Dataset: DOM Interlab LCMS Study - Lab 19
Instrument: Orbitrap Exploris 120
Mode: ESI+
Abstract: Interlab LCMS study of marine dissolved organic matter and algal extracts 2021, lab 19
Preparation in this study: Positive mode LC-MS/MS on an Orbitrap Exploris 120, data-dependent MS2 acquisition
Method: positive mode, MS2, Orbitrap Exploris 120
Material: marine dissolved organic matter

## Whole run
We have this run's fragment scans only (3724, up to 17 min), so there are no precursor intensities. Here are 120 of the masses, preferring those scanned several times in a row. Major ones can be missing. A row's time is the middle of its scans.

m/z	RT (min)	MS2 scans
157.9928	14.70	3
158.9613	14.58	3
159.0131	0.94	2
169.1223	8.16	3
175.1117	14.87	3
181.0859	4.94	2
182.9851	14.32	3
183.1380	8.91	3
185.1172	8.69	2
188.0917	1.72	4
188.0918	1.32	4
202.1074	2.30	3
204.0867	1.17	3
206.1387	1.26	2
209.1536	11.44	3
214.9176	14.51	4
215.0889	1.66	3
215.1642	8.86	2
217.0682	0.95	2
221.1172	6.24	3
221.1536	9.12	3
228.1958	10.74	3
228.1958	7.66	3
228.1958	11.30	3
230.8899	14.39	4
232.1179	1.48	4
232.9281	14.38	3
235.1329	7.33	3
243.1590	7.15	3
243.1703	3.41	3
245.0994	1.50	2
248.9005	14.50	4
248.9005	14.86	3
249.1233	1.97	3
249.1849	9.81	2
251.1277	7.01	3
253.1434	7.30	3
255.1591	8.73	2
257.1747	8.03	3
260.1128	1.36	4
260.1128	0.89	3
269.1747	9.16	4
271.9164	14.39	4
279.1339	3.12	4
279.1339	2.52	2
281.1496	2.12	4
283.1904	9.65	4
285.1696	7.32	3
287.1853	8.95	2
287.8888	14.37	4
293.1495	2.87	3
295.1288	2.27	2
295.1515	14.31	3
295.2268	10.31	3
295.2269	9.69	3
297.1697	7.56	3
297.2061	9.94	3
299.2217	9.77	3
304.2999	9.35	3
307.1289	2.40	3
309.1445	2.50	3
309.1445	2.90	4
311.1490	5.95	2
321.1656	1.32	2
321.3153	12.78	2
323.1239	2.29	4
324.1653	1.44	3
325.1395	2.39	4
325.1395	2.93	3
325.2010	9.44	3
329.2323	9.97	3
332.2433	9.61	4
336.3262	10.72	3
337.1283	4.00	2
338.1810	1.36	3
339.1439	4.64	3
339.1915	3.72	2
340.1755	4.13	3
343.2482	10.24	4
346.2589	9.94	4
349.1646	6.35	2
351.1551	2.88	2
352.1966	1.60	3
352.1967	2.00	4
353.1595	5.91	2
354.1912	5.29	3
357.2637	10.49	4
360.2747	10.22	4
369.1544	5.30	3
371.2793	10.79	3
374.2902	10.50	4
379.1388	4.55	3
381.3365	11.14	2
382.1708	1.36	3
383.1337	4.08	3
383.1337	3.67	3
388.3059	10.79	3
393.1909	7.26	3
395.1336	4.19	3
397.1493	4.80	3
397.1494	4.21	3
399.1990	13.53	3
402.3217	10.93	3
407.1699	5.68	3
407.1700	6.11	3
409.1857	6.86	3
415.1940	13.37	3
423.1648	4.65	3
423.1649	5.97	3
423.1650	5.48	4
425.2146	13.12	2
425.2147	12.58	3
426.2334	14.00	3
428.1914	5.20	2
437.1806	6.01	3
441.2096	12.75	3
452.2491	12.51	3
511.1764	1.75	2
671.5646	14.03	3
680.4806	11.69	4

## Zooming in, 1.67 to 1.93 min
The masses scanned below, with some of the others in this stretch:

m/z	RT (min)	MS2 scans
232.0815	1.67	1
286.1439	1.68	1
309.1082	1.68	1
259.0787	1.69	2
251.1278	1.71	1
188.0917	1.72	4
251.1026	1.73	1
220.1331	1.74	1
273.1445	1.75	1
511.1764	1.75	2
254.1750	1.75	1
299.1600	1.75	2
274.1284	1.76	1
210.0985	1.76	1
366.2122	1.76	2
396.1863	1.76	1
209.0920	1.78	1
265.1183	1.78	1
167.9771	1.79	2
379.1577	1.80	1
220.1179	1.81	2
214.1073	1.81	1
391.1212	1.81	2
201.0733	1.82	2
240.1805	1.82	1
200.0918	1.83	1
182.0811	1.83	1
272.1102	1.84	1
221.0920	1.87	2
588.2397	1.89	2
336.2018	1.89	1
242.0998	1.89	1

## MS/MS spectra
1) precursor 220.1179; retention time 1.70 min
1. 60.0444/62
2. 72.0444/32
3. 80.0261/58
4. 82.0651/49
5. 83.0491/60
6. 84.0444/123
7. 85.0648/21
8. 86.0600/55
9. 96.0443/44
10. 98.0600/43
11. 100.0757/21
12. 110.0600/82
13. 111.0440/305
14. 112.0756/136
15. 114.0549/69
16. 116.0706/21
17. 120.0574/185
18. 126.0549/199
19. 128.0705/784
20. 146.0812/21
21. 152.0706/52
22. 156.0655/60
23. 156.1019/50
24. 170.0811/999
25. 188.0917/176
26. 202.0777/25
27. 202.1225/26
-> Likely formula C9H17NO5 ([M+H]+, ion C9H18NO5+). Confidence 0.96. Class: Organooxygen compounds.
Peak assignments: 60.0444: C2H6NO+; 82.0651: C5H8N+; 83.0491: C5H7O+; 84.0444: C4H6NO+; 86.0600: C4H8NO+; 96.0443: C5H6NO+; 98.0600: C5H8NO+; 110.0600: C6H8NO+; 111.0440: C6H7O2+; 112.0756: C6H10NO+; 114.0549: C5H8NO2+; 120.0574: C8H8O+•; 126.0549: C6H8NO2+; 128.0705: C6H10NO2+ loss of C3H8O3; 152.0706: C8H10NO2+; 156.0655: C7H10NO3+; 156.1019: C8H14NO2+ loss of CH2O2 + H2O; 170.0811: C8H12NO3+; 188.0917: C8H14NO4+ loss of CH4O

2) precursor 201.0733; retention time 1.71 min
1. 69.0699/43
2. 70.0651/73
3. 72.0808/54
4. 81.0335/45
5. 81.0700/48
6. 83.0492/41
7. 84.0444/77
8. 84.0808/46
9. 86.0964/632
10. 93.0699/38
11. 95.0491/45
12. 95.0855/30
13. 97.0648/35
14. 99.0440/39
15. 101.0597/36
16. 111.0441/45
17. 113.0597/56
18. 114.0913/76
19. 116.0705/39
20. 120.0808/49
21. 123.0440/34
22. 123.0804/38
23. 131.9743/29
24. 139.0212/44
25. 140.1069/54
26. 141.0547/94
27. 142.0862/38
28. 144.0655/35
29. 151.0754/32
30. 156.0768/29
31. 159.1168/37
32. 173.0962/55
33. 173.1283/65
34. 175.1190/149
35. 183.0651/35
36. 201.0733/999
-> Small ions: 144.0655 C6H10NO3+, 101.0597 C5H9O2+, 84.0444 C4H6NO+, 70.0651 C4H8N+, 69.0699 C5H9+. No formula scored well. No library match.

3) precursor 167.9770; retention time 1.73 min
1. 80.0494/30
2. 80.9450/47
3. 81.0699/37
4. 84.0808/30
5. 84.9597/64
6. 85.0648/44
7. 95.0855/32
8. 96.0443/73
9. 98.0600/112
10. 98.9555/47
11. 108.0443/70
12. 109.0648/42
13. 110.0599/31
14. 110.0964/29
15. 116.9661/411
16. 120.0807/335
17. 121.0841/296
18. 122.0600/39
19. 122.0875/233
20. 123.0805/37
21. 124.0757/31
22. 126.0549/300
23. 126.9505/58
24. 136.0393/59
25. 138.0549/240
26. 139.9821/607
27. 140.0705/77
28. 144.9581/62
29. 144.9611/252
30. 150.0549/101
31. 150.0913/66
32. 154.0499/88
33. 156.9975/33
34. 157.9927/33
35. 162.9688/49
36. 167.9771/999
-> Precursor loses CO to 139.9821. No formula scored well. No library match.

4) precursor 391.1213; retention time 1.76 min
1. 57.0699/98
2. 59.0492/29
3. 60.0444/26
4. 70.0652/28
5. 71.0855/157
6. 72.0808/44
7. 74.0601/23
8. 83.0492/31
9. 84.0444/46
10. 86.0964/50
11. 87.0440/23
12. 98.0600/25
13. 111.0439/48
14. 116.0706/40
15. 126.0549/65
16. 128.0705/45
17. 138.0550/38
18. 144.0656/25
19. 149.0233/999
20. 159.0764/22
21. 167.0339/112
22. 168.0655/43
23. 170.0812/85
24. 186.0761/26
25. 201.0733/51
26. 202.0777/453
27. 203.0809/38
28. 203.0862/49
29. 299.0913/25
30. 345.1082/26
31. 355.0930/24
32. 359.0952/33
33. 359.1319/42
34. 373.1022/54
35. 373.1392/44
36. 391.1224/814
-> Small ions: 170.0812 C8H12NO3+, 126.0549 C6H8NO2+, 86.0964 C5H12N+, 71.0855 C5H11+, 57.0699 C4H9+. No formula scored well. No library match.

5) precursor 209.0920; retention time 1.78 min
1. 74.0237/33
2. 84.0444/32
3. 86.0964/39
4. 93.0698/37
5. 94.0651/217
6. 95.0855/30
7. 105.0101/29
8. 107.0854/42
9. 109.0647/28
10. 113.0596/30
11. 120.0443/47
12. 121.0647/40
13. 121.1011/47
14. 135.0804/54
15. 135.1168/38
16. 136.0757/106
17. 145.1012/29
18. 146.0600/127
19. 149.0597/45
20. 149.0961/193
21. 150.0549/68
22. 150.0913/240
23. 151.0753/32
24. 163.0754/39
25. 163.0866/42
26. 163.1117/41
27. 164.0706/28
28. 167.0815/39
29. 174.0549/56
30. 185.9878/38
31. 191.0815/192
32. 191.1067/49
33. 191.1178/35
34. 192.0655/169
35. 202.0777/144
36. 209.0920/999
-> [M+H]+ of C10H12N2O3; a weak lead is Kynurenine, Nc1ccccc1C(=O)CC(N)C(=O)O or something close to it. Confidence 0.69.
Peak assignments: 74.0237: C2H4NO2+; 84.0444: C4H6NO+; 93.0698: C7H9+; 94.0651: C6H8N+; 95.0855: C7H11+; 107.0854: C8H11+; 109.0647: C7H9O+; 113.0596: C6H9O2+ loss of C4H4N2O; 120.0443: C7H6NO+ loss of C3H7NO2; 121.0647: C8H9O+ loss of C2H4N2O2; 135.0804: C9H11O+ loss of CH2N2O2; 136.0757: C8H10NO+ loss of C2H3NO2; 146.0600: C9H8NO+ loss of CH5NO2; 149.0597: C9H9O2+ loss of CH4N2O; 150.0549: C8H8NO2+ loss of C2H5NO; 150.0913: C9H12NO+ loss of CHNO2; 151.0753: C9H11O2+ loss of CH2N2O; 163.0866: C9H11N2O+ loss of CH2O2; 164.0706: C9H10NO2+ loss of CH3NO; 167.0815: C8H11N2O2+ loss of C2H2O; 174.0549: C10H8NO2+ loss of H2O + NH3; 191.0815: C10H11N2O2+ loss of H2O; 192.0655: C10H10NO3+ loss of NH3; 209.0920: C10H13N2O3+ (precursor)
Structure candidates for C10H12N2O3 [M+H]+, most likely first: Kynurenine, Nc1ccccc1C(=O)CC(N)C(=O)O: 0.31; not listed: 0.69

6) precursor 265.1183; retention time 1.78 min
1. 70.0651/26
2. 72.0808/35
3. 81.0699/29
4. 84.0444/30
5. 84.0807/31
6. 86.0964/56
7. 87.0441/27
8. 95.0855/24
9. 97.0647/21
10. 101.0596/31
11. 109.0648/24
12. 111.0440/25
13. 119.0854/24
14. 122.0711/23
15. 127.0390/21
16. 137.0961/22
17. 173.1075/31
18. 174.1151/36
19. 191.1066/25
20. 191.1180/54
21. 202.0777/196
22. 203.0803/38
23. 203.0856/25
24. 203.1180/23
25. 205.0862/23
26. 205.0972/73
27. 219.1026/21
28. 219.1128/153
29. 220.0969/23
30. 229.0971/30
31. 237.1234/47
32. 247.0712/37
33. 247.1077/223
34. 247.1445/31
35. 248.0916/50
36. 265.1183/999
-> Precursor loses H2O to 247.1077, CH2O2 to 219.1128, C2H4O2 to 205.0972, C2H2O3 to 191.1180. Small ions: 173.1075 C11H13N2+, 127.0390 C6H7O3+, 122.0711 C6H8N3+, 119.0854 C9H11+, 111.0440 C6H7O2+, 109.0648 C7H9O+, 101.0596 C5H9O2+, 97.0647 C6H9O+, 95.0855 C7H11+, 87.0441 C4H7O2+, 86.0964 C5H12N+, 84.0807 C5H10N+, 84.0444 C4H6NO+, 81.0699 C6H9+, 72.0808 C4H10N+, 70.0651 C4H8N+. Commonly read as 86.0964 (leucine or isoleucine immonium), though other structures fit. No formula scored well. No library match.

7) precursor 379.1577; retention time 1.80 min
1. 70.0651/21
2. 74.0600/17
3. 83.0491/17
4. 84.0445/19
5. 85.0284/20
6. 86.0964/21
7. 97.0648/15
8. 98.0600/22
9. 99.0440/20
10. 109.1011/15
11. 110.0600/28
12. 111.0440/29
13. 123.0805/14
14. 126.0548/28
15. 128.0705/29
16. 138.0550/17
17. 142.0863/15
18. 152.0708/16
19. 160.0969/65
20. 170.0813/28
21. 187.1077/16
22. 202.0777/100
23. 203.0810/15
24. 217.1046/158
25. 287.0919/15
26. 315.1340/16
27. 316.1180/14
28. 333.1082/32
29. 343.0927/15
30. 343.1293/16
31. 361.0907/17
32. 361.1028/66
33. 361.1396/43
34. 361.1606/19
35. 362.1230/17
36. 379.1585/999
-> Precursor loses C6H10O5 to 217.1046. Small ions: 170.0813 C8H12NO3+, 160.0969 C7H14NO3+, 152.0708 C8H10NO2+, 142.0863 C7H12NO2+, 138.0550 C7H8NO2+, 128.0705 C6H10NO2+, 126.0548 C6H8NO2+, 111.0440 C6H7O2+, 110.0600 C6H8NO+, 109.1011 C8H13+, 99.0440 C5H7O2+, 98.0600 C5H8NO+, 97.0648 C6H9O+, 86.0964 C5H12N+, 85.0284 C4H5O2+, 84.0445 C4H6NO+, 83.0491 C5H7O+, 74.0600 C3H8NO+, 70.0651 C4H8N+. No formula scored well. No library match.

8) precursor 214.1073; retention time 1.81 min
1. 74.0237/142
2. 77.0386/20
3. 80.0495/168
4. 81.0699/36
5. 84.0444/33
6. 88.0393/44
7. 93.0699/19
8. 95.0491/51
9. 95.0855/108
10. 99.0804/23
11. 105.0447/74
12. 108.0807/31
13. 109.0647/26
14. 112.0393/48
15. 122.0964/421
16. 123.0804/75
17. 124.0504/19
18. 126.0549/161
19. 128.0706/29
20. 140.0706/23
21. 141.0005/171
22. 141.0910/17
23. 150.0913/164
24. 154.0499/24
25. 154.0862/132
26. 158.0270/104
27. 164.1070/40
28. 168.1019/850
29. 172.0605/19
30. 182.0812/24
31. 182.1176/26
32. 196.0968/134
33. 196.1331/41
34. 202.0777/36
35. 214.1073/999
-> Neutral formula C10H15NO4 ([M+H]+); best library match kainic acid, SMILES OC(=O)C1NCC(C(=C)C)C1CC(=O)O.
Peak assignments: 74.0237: C2H4NO2+; 80.0495: C5H6N+; 81.0699: C6H9+; 84.0444: C4H6NO+; 88.0393: C3H6NO2+; 93.0699: C7H9+; 95.0855: C7H11+; 99.0804: C6H11O+; 108.0807: C7H10N+; 109.0647: C7H9O+; 112.0393: C5H6NO2+; 122.0964: C8H12N+ loss of C2H4O4; 126.0549: C6H8NO2+ loss of C4H8O2; 141.0910: C8H13O2+ loss of C2H3NO2; 150.0913: C9H12NO+ loss of CH2O2 + H2O; 154.0862: C8H12NO2+ (piece *C1C(C(=C)C)CNC1C(=O)O); 168.1019: C9H14NO2+ loss of CH2O2; 196.0968: C10H14NO3+ loss of H2O; 214.1073: C10H16NO4+ (precursor)

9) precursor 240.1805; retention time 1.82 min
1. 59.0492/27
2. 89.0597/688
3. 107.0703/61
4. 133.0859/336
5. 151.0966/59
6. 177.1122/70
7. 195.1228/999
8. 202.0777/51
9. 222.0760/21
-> Likely 3,6,9,12-Tetraoxatetradecan-1-ol, CCOCCOCCOCCOCCO (C10H22O5, [M+NH4]+). Confidence 0.73. Class: Organooxygen compounds.
Peak assignments: 89.0597: C4H9O2+; 107.0703: C4H11O3+ (piece *OCCOCCO); 151.0966: C6H15O4+ (piece *OCCOCCOCCO); 177.1122: C8H17O4+; 195.1228: C8H19O5+ loss of C2H7N
Structure candidates for C10H22O5 [M+NH4]+, most likely first: 3,6,9,12-Tetraoxatetradecan-1-ol, CCOCCOCCOCCOCCO: 0.73; not listed: 0.27

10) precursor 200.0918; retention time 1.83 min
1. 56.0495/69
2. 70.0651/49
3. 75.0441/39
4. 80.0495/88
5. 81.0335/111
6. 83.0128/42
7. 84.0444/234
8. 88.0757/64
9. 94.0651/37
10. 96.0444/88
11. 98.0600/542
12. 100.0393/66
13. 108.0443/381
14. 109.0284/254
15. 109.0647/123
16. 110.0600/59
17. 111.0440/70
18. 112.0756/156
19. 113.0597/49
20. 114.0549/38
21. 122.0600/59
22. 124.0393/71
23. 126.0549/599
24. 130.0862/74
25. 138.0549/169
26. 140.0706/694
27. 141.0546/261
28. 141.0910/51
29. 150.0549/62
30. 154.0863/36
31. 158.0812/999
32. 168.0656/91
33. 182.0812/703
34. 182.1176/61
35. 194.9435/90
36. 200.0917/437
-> The ion is C9H14NO4+. Confidence 1.00.
Peak assignments: 56.0495: C3H6N+; 70.0651: C4H8N+; 80.0495: C5H6N+; 81.0335: C5H5O+; 83.0128: C4H3O2+; 84.0444: C4H6NO+; 88.0757: C4H10NO+; 96.0444: C5H6NO+; 98.0600: C5H8NO+; 100.0393: C4H6NO2+; 108.0443: C6H6NO+ loss of C3H8O3; 109.0284: C6H5O2+ loss of C3H9NO2; 109.0647: C7H9O+ loss of C2H5NO3; 110.0600: C6H8NO+ loss of C3H6O3; 111.0440: C6H7O2+ loss of C3H7NO2; 112.0756: C6H10NO+ loss of C3H4O3; 113.0597: C6H9O2+ loss of C3H5NO2; 122.0600: C7H8NO+ loss of C2H6O3; 124.0393: C6H6NO2+ loss of C3H8O2; 126.0549: C6H8NO2+ loss of C3H6O2; 130.0862: C6H12NO2+ loss of C3H2O2; 138.0549: C7H8NO2+ loss of C2H6O2; 140.0706: C7H10NO2+ loss of C2H4O2; 141.0546: C7H9O3+ loss of C2H5NO; 141.0910: C8H13O2+ loss of CHNO2; 150.0549: C8H8NO2+; 158.0812: C7H12NO3+ loss of C2H2O; 168.0656: C8H10NO3+ loss of CH4O; 182.0812: C9H12NO3+ loss of H2O; 200.0917: C9H14NO4+ (precursor)

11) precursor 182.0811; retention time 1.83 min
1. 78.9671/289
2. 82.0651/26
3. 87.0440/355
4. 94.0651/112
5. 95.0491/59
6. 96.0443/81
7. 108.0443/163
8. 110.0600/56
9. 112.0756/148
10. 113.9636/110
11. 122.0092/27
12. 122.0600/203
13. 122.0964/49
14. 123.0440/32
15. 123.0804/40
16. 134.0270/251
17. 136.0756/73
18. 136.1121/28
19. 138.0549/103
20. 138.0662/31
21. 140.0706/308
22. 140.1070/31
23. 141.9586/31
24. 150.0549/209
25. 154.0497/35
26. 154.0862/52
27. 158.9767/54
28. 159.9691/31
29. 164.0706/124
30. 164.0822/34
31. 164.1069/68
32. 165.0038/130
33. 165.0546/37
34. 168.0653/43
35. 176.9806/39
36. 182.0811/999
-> The ion is C9H12NO3+. Confidence 0.99.
Peak assignments: 82.0651: C5H8N+; 87.0440: C4H7O2+ loss of C5H5NO; 94.0651: C6H8N+ loss of C3H4O3; 95.0491: C6H7O+ loss of C3H5NO2; 96.0443: C5H6NO+ loss of C4H6O2; 108.0443: C6H6NO+ loss of C3H6O2; 110.0600: C6H8NO+ loss of C3H4O2; 112.0756: C6H10NO+ loss of C3H2O2; 122.0600: C7H8NO+ loss of C2H4O2; 123.0440: C7H7O2+ loss of C2H5NO; 136.0756: C8H10NO+ loss of CH2O2; 138.0549: C7H8NO2+ loss of C2H4O; 140.0706: C7H10NO2+ loss of C2H2O; 150.0549: C8H8NO2+ loss of CH4O; 154.0497: C7H8NO3+ loss of C2H4; 154.0862: C8H12NO2+ loss of CO; 164.0706: C9H10NO2+ loss of H2O; 165.0546: C9H9O3+ loss of NH3; 168.0653: C8H10NO3+ loss of CH2; 182.0811: C9H12NO3+ (precursor)

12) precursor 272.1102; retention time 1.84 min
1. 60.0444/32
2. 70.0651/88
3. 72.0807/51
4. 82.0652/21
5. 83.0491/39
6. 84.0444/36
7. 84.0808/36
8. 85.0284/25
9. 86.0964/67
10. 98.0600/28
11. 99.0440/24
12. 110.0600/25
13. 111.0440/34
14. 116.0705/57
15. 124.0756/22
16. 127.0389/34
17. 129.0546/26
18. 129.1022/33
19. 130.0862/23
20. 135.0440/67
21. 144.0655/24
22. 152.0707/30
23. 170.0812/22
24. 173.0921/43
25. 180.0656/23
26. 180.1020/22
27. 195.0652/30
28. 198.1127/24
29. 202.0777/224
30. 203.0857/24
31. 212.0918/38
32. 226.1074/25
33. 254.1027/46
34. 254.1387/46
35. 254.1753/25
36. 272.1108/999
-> Small ions: 144.0655 C6H10NO3+, 130.0862 C6H12NO2+, 129.1022 C6H13N2O+, 129.0546 C6H9O3+, 116.0705 C5H10NO2+, 110.0600 C6H8NO+, 99.0440 C5H7O2+, 98.0600 C5H8NO+, 86.0964 C5H12N+, 85.0284 C4H5O2+, 84.0808 C5H10N+, 84.0444 C4H6NO+, 83.0491 C5H7O+, 82.0652 C5H8N+, 72.0807 C4H10N+, 70.0651 C4H8N+, 60.0444 C2H6NO+. Commonly read as 86.0964 (leucine or isoleucine immonium), 84.0808 (lysine or pipecolate immonium), 84.0444 (glutamate or glutamine fragment), though other structures fit. Formula candidates: C16H18NOS+ 0.10. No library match.

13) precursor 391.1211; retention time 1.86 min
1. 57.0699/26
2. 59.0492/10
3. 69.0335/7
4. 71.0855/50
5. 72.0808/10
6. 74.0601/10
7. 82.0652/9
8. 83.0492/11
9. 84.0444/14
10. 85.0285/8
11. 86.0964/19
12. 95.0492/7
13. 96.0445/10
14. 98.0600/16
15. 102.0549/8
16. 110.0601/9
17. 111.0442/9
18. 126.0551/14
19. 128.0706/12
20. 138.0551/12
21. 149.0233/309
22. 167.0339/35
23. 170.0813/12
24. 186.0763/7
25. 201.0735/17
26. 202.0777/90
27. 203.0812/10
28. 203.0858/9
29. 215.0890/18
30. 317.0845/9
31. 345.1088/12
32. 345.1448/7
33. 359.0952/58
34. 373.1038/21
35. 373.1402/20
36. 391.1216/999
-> Precursor loses CH4O to 359.0952. Small ions: 98.0600 C5H8NO+, 86.0964 C5H12N+, 71.0855 C5H11+, 57.0699 C4H9+. No formula scored well. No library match.

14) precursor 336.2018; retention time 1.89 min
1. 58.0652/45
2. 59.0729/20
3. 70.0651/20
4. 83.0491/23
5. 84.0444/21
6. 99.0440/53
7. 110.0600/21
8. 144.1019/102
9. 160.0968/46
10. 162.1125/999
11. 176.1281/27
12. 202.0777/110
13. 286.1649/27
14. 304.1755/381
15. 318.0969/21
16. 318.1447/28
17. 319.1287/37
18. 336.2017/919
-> Likely formula C15H29NO7 ([M+H]+, ion C15H30NO7+). Confidence 0.71.
Peak assignments: 58.0652: C3H8N+; 99.0440: C5H7O2+; 144.1019: C7H14NO2+; 160.0968: C7H14NO3+; 162.1125: C7H16NO3+; 304.1755: C14H26NO6+ loss of CH4O; 336.2017: C15H30NO7+ (precursor)

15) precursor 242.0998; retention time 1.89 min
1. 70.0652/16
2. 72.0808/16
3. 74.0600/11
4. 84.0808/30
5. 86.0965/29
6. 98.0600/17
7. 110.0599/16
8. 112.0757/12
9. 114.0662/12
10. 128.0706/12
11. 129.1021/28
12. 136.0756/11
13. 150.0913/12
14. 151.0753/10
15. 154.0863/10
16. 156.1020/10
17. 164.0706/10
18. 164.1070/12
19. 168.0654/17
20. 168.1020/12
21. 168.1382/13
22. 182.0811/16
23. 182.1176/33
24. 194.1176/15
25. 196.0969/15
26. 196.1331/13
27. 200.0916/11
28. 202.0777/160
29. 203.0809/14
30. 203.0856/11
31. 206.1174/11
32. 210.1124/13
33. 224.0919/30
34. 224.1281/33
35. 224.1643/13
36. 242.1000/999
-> The ion is C9H17NNaO5+. Another ion of the same compound would help confirm this.

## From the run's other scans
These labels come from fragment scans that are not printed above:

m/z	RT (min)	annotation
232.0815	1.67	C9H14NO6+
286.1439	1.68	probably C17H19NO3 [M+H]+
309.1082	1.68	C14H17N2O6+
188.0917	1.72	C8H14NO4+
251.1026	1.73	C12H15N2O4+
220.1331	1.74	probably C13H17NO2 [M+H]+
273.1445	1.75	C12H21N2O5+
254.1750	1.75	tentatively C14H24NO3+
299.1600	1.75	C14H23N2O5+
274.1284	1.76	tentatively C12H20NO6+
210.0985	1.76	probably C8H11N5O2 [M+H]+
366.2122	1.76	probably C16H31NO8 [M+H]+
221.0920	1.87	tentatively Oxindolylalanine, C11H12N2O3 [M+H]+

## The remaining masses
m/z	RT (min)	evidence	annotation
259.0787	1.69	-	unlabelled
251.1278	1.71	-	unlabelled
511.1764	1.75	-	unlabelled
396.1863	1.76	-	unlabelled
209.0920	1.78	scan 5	tentatively Kynurenine or an isomer, C10H12N2O3 [M+H]+
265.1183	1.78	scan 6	unlabelled
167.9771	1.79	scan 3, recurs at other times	unlabelled (perhaps background, or a peak's tail)
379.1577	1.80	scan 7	unlabelled
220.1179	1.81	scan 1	probably C9H17NO5 [M+H]+
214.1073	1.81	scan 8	putatively kainic acid, C10H15NO4 [M+H]+
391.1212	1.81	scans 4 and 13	unlabelled
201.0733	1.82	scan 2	unlabelled
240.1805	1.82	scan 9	likely 3,6,9,12-Tetraoxatetradecan-1-ol, C10H22O5 [M+NH4]+, usually a lab contaminant
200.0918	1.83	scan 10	C9H14NO4+
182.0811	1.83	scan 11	C9H12NO3+
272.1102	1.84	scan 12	unlabelled
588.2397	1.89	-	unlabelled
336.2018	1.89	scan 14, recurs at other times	probably C15H29NO7 [M+H]+ (perhaps background, or a peak's tail)
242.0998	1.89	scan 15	probably C9H17NNaO5+